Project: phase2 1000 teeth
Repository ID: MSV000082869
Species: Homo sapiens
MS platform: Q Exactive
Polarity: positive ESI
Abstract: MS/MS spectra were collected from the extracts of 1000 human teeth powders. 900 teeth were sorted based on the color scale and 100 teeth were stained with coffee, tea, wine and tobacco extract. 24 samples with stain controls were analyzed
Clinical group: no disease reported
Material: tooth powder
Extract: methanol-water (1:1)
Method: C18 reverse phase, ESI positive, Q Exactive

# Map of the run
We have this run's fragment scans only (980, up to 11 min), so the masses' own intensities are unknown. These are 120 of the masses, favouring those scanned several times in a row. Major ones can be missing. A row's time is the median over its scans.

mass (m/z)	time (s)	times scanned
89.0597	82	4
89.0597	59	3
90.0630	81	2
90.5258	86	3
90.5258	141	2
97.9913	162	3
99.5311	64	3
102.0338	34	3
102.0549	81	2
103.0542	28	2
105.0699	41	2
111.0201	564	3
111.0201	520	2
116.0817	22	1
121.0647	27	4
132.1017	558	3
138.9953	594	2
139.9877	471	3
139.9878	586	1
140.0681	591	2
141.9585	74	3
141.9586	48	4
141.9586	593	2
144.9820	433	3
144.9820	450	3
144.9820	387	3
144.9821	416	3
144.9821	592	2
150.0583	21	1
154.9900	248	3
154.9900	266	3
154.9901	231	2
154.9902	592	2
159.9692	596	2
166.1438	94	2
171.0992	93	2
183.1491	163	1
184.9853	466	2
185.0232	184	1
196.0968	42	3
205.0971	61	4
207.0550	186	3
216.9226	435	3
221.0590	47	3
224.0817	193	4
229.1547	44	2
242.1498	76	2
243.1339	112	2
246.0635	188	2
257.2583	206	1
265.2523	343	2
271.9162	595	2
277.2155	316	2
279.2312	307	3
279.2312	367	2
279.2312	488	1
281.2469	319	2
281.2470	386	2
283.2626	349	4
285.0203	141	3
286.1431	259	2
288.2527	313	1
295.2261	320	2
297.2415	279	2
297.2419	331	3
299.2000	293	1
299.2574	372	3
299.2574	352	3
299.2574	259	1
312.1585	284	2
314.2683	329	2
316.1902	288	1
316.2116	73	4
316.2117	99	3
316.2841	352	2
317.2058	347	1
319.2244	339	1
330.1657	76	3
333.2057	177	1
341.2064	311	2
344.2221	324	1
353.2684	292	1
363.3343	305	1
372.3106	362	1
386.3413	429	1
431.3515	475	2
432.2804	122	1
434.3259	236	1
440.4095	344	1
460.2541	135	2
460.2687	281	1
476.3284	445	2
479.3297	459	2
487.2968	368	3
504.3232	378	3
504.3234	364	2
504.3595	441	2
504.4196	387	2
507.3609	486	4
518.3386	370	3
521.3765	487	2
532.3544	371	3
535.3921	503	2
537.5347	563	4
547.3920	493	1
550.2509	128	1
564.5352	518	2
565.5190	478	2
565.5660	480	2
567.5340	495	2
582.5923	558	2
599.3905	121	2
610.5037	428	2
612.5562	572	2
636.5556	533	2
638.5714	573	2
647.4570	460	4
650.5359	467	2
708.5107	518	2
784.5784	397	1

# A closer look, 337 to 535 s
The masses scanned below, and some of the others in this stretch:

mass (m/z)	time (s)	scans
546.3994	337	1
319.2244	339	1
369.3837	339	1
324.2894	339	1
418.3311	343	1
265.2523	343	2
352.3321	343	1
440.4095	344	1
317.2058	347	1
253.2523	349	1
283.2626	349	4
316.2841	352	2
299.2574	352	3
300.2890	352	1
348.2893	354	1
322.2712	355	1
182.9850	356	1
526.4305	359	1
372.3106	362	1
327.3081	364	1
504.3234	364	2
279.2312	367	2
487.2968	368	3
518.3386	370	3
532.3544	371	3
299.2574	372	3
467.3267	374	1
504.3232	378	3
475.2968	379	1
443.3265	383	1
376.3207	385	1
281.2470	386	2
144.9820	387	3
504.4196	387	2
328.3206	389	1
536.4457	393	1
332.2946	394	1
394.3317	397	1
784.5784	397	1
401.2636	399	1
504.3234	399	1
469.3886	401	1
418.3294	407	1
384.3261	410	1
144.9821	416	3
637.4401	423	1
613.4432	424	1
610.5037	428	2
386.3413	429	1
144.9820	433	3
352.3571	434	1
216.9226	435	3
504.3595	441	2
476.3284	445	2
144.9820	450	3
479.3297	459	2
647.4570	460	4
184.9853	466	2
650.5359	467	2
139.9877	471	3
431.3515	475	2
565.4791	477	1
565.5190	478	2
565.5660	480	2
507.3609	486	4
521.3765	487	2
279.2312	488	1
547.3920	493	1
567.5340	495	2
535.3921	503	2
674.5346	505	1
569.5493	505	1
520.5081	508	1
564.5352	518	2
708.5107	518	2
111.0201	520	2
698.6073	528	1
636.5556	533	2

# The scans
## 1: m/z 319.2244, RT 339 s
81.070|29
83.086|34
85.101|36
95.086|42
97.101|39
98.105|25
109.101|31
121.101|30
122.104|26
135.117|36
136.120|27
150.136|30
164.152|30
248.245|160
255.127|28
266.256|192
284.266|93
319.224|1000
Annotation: Composition C18H32NaO3+; not identified further. Another ion of the same compound would help confirm this.

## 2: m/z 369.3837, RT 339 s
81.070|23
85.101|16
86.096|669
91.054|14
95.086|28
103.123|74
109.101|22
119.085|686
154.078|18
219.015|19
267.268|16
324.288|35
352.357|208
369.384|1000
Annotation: Fragments: 352.357 C23H46NO+, 119.085 C9H11+, 103.123 C5H15N2+, 95.086 C7H11+, 86.096 C5H12N+. Ion C23H49N2O+, likely [M+H]+ of C23H48N2O; structure open. Estimated probability 0.97. Likely class: Fatty Acyls.

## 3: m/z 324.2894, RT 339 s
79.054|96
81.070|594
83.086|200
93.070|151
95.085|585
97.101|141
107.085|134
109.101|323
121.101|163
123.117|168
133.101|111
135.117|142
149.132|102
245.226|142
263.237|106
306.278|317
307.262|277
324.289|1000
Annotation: Mass differences fit NH3 to 307.262, H2O to 306.278. Fragments: 109.101 C8H13+, 95.085 C7H11+, 81.070 C6H9+. Ion C20H38NO2+, likely [M+H]+ of C20H37NO2; structure open. Estimated probability 0.96.

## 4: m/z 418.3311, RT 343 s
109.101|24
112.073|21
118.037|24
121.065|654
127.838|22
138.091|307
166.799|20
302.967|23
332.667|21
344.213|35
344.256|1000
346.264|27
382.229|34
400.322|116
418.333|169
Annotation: Fragment formulas: 400.322 C26H42NO2+, 138.091 C8H12NO+, 121.065 C8H9O+. Ion C26H44NO3+, likely [M+H]+ of C26H43NO3; structure open. Estimated probability 0.72.

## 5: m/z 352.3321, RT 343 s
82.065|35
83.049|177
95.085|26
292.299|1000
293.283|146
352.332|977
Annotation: Assigned product ions: 293.283 C20H37O+, 292.299 C20H38N+, 83.049 C5H7O+. Composition C21H42N3O+; not identified further. Estimated probability 0.93.

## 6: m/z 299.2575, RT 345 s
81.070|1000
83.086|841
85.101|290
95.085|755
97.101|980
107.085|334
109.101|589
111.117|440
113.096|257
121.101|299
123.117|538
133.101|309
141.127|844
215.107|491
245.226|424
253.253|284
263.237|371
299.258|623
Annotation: Fragment formulas: 141.127 C9H17O+, 97.101 C7H13+, 81.070 C6H9+. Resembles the [M+H]+ spectrum of FA 18:2 (m/z 281.2475); the precursor differs by +H2O. Ion formula C18H35O3+. The scaffold is a hypothesis.

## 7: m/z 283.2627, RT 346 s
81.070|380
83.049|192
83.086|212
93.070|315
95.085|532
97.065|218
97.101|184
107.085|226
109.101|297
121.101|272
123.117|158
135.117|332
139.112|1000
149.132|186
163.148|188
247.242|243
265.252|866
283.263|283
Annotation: Fragment formulas: 265.252 C18H33O+, 139.112 C9H15O+, 135.117 C10H15+, 95.085 C7H11+, 93.070 C7H9+, 81.070 C6H9+. Composition C18H35O2+; not identified further. Estimated probability 1.00.

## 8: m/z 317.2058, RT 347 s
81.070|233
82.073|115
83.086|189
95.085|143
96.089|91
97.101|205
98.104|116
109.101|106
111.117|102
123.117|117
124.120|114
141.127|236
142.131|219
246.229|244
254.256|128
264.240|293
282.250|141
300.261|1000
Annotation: Low-mass fragments fit 141.127 C9H17O+, 97.101 C7H13+, 95.085 C7H11+, 83.086 C6H11+, 81.070 C6H9+.

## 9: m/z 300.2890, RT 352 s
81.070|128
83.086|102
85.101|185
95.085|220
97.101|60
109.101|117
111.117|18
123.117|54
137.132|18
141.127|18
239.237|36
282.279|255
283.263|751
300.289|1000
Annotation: Mass differences fit NH3 to 283.263, H2O to 282.279. Peaks explained: 283.263 C18H35O2+, 282.279 C18H36NO+, 109.101 C8H13+, 95.085 C7H11+, 85.101 C6H13+, 81.070 C6H9+. [M+H]+ of C18H37NO2; probably Palmitoylethanolamide, CCCCCCCCCCCCCCCC(=O)NCCO or a near isomer. Estimated probability 0.76. Likely class: Organonitrogen compounds.

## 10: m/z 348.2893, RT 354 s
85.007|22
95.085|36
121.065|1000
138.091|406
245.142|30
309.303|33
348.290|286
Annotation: Assigned ions: 138.091 C8H12NO+, 121.065 C8H9O+. Composition C22H38NO2+; not identified further. Estimated probability 1.00. Likely class: Phenols.

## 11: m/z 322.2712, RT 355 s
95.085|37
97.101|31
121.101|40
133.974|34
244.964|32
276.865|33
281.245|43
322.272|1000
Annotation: Comes out with scan 9, and together they fit one molecule, C18H37NO2, as [M+H]+ there and [M+Na]+ here. That would make the ion C18H37NNaO2+.
Ranked candidates for C18H37NO2 [M+Na]+:
  0.30 Palmitoylethanolamide, CCCCCCCCCCCCCCCC(=O)NCCO
  0.07 undecyl 7-aminoheptanoate, CCCCCCCCCCCOC(=O)CCCCCCN
  0.05 12-hydroxyoctadecanamide, CCCCCCC(O)CCCCCCCCCCC(N)=O
  0.58 none of these

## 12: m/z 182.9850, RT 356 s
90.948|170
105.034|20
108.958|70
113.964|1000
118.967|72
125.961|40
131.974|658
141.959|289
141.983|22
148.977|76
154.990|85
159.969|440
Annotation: Likely inorganic or metal-containing ion. Estimated probability 0.80.

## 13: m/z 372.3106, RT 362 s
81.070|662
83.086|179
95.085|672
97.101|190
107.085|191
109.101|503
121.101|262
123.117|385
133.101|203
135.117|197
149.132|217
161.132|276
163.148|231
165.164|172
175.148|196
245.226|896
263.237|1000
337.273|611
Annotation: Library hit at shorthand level: MG 18:2 | C21H38O4 | [M+NH4]+. The chain is known only by its carbons and double bonds.

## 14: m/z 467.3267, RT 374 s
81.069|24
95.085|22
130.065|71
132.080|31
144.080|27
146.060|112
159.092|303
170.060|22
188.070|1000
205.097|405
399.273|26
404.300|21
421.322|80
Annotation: Fragment formulas: 205.097 C11H13N2O2+, 188.070 C11H10NO2+, 159.092 C10H11N2+, 146.060 C9H8NO+. A weak lead: FA 18:2 amide of tryptophan, C29H42N2O3, [M+H]+. Estimated probability 0.69.

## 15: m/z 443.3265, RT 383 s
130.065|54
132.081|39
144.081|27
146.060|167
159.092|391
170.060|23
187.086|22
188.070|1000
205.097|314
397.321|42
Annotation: Marker ions: 159.092 tryptophan immonium. [M+H]+, C27H42N2O3, CCCCCCCCCCCCCCCC(=O)NC(Cc1c[nH]c2ccccc12)C(=O)O, C16:0 N-Acyl Tryptophan [level 2] The spectrum does not place double bonds or branches. (Organic acids and derivatives / Carboxylic acids and derivatives)

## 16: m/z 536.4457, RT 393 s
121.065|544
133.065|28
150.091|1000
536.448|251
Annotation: Best ion formula, uncertain: C36H58NO2+. Estimated probability 0.86.

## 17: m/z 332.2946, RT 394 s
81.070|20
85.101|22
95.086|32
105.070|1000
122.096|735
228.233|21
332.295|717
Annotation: Assigned product ions: 122.096 C8H12N+, 105.070 C8H9+. Ion C22H38NO+, likely [M+H]+ of C22H37NO; structure open. Estimated probability 0.99. Likely class: Fatty Acyls.

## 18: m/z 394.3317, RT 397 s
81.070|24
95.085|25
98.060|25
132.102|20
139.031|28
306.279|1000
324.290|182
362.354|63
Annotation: Assigned ions: 324.290 C20H38NO2+, 306.279 C20H36NO+. Composition C24H44NO3+; not identified further. Estimated probability 0.93.

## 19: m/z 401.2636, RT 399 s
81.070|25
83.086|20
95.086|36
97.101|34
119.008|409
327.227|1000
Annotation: Tentative formulas, best first: C20H37N2O6+, score 0.81. The first would be C20H36N2O6 as [M+H]+. Under C20H37N2O6+: assigned ions: 327.227 C17H31N2O4+, 119.008 C2H3N2O4+.

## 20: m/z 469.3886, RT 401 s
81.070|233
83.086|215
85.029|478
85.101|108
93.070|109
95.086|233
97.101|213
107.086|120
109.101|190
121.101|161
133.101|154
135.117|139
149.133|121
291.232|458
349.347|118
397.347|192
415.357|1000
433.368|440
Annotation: Assigned product ions: 433.368 C28H49O3+, 415.357 C28H47O2+, 85.029 C4H5O2+. Best ion formula, uncertain: C28H53O5+. Estimated probability 0.71.

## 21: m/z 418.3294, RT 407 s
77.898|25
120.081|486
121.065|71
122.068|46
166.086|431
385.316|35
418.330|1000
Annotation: Assigned ions: 166.086 C9H12NO2+, 120.081 C8H10N+. Ion C26H44NO3+, likely [M+H]+ of C26H43NO3; structure open. Estimated probability 0.72.

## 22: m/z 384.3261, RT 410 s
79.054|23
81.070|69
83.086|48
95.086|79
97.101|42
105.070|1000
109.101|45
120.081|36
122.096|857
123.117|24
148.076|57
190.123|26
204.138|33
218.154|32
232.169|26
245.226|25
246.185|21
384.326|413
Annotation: Fragment formulas: 122.096 C8H12N+, 105.070 C8H9+, 95.086 C7H11+, 81.070 C6H9+. Ion C26H42NO+, likely [M+H]+ of C26H41NO; structure open. Estimated probability 0.74. Likely class: Fatty Acyls.

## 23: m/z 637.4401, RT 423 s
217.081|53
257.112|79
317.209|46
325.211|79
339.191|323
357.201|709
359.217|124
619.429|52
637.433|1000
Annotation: Tentative formulas, best first: C35H61N2O8+, score 0.61; C33H62N2NaO8+, score 0.39. The first would be C35H60N2O8 as [M+H]+. Under C35H61N2O8+: assigned ions: 357.201 C17H29N2O6+, 339.191 C17H27N2O5+.

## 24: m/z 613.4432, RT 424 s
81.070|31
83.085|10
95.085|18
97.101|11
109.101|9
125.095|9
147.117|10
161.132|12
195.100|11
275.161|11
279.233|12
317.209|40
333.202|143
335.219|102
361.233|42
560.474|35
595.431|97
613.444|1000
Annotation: Peaks explained: 595.431 C36H60NaO5+, 335.219 C18H32NaO4+, 333.202 C18H30NaO4+, 317.209 C18H30NaO3+, 95.085 C7H11+, 81.070 C6H9+. Best ion formula, uncertain: C36H62NaO6+. Estimated probability 0.82.

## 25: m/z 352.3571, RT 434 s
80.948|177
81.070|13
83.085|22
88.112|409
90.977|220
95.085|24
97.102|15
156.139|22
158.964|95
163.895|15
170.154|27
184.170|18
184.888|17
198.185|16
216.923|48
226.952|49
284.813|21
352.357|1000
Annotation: Peaks explained: 170.154 C10H20NO+, 88.112 C5H14N+. Best ion formula, uncertain: C23H46NO+.

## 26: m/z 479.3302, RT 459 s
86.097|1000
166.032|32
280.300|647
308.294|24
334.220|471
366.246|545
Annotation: Tentative formulas, best first: C27H47N2O3S+, score 0.70. The first would be C27H46N2O3S as [M+H]+. Under C27H47N2O3S+: peaks explained: 366.246 C21H36NO2S+, 280.300 C19H38N+, 86.097 C5H12N+.

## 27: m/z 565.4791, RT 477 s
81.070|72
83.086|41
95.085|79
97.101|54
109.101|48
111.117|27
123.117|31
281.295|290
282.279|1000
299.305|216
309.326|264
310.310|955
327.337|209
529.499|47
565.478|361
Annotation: Low-mass fragments fit 97.101 C7H13+, 95.085 C7H11+, 81.070 C6H9+. Tentative formulas, best first: C30H65N2O7+, score 0.16.

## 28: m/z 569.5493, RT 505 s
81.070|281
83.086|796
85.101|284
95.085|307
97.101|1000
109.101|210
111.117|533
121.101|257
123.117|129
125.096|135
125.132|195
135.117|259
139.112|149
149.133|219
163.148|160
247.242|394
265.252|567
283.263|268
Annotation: Tentative formulas, best first: C36H73O4+, score 0.89. The first would be C36H72O4 as [M+H]+. Under C36H73O4+: fragment formulas: 97.101 C7H13+, 83.086 C6H11+.

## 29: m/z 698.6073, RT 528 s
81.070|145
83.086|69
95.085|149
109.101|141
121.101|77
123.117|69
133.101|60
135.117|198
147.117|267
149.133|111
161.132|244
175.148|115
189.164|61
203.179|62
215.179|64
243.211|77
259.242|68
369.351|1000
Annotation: Ion C45H80NO4+, likely [M+NH4]+ of C45H76O4; structure open. Estimated probability 0.81.

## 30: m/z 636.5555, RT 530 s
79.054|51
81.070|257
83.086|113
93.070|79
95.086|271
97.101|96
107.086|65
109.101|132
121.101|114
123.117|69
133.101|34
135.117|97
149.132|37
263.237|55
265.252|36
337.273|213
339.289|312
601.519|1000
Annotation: Lipid: DG 18:1_18:2 (C39H70O5, [M+NH4]+).

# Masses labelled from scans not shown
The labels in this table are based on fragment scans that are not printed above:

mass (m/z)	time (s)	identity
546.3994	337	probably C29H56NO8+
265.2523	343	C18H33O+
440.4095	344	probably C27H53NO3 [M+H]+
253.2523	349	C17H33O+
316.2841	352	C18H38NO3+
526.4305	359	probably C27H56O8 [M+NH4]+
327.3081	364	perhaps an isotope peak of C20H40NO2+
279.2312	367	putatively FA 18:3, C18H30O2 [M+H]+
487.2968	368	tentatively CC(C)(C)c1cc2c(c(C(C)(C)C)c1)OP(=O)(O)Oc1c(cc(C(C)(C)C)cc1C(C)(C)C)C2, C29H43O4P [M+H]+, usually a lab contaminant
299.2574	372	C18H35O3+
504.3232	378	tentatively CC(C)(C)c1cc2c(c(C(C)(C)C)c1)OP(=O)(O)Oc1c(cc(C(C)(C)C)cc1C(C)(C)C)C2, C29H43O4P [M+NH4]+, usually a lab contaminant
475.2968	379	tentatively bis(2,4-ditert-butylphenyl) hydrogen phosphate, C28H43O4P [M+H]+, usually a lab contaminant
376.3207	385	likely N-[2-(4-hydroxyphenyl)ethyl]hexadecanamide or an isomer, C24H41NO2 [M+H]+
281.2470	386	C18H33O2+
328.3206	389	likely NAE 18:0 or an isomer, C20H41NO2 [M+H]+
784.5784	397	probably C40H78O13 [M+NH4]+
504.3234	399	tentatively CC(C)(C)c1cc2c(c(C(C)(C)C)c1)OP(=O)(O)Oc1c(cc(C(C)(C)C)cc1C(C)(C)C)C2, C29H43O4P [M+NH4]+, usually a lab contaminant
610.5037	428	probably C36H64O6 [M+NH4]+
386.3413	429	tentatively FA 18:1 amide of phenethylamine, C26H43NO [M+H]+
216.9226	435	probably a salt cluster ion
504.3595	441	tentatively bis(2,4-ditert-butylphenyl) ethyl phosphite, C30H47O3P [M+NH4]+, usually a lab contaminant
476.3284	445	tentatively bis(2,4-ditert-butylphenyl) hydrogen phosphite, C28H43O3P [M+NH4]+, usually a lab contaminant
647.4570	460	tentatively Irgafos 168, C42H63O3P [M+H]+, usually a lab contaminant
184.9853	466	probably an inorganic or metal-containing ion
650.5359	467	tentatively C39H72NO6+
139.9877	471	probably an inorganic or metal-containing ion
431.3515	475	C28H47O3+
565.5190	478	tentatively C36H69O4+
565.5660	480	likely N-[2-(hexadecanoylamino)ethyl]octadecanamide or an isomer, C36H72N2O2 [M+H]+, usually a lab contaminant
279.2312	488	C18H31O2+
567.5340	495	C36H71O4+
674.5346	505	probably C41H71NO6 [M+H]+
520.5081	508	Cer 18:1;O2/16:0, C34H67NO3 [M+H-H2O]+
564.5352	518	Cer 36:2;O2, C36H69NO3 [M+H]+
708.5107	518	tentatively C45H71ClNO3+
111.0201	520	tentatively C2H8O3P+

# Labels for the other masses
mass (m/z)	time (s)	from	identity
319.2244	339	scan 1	probably C18H32NaO3+
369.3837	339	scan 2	probably C23H48N2O [M+H]+
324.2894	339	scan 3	probably C20H37NO2 [M+H]+
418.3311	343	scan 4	probably C26H43NO3 [M+H]+
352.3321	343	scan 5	C21H42N3O+
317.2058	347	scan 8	unknown
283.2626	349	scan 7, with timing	probably [M+H-NH3]+ of the molecule that gives 300.2890 (likely Palmitoylethanolamide or an isomer)
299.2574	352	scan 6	C18H35O3+
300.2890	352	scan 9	likely Palmitoylethanolamide or an isomer, C18H37NO2 [M+H]+
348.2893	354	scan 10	C22H38NO2+
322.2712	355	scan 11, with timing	probably [M+Na]+ of the molecule that gives 300.2890 (likely Palmitoylethanolamide or an isomer)
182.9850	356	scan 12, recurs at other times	probably an inorganic or metal-containing ion (perhaps background, or a peak's tail)
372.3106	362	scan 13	putatively MG 18:2, C21H38O4 [M+NH4]+
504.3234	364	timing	probably [M+NH4]+ of the molecule that gives 487.2968 (C29H43O4P), usually a lab contaminant
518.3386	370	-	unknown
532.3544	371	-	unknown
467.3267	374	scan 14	tentatively FA 18:2 amide of tryptophan, C29H42N2O3 [M+H]+
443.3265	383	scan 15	putatively C16:0 N-Acyl Tryptophan or an isomer, C27H42N2O3 [M+H]+
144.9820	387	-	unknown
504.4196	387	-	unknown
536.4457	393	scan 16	tentatively C36H58NO2+
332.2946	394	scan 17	probably C22H37NO [M+H]+
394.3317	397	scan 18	C24H44NO3+
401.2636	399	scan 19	unknown
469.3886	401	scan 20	tentatively C28H53O5+
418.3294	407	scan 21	probably C26H43NO3 [M+H]+
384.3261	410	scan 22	probably C26H41NO [M+H]+
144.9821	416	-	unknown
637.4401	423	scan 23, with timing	probably [M+2Na-H]+ of the molecule that gives 610.5037 (C36H64O6)
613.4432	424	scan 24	tentatively C36H62NaO6+
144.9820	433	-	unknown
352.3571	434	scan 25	tentatively C23H46NO+
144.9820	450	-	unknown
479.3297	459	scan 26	unknown
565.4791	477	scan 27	unknown
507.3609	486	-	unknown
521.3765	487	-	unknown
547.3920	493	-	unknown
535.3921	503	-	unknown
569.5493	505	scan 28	unknown
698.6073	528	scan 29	probably C45H76O4 [M+NH4]+
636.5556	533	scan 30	DG 18:1_18:2, C39H70O5 [M+NH4]+

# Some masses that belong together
- At 352 s, 3 masses probably come from one molecule, likely Palmitoylethanolamide or an isomer (C18H37NO2): 300.2890 [M+H]+, 322.2712 [M+Na]+ and 283.2626 [M+H-NH3]+.
- At 368 s, 2 masses probably come from one molecule, tentatively CC(C)(C)c1cc2c(c(C(C)(C)C)c1)OP(=O)(O)Oc1c(cc(C(C)(C)C)cc1C(C)(C)C)C2 (C29H43O4P), usually a lab contaminant: 487.2968 [M+H]+ and 504.3234 [M+NH4]+.
- At 428 s, 2 masses probably come from one molecule, C36H64O6: 610.5037 [M+NH4]+ and 637.4401 [M+2Na-H]+.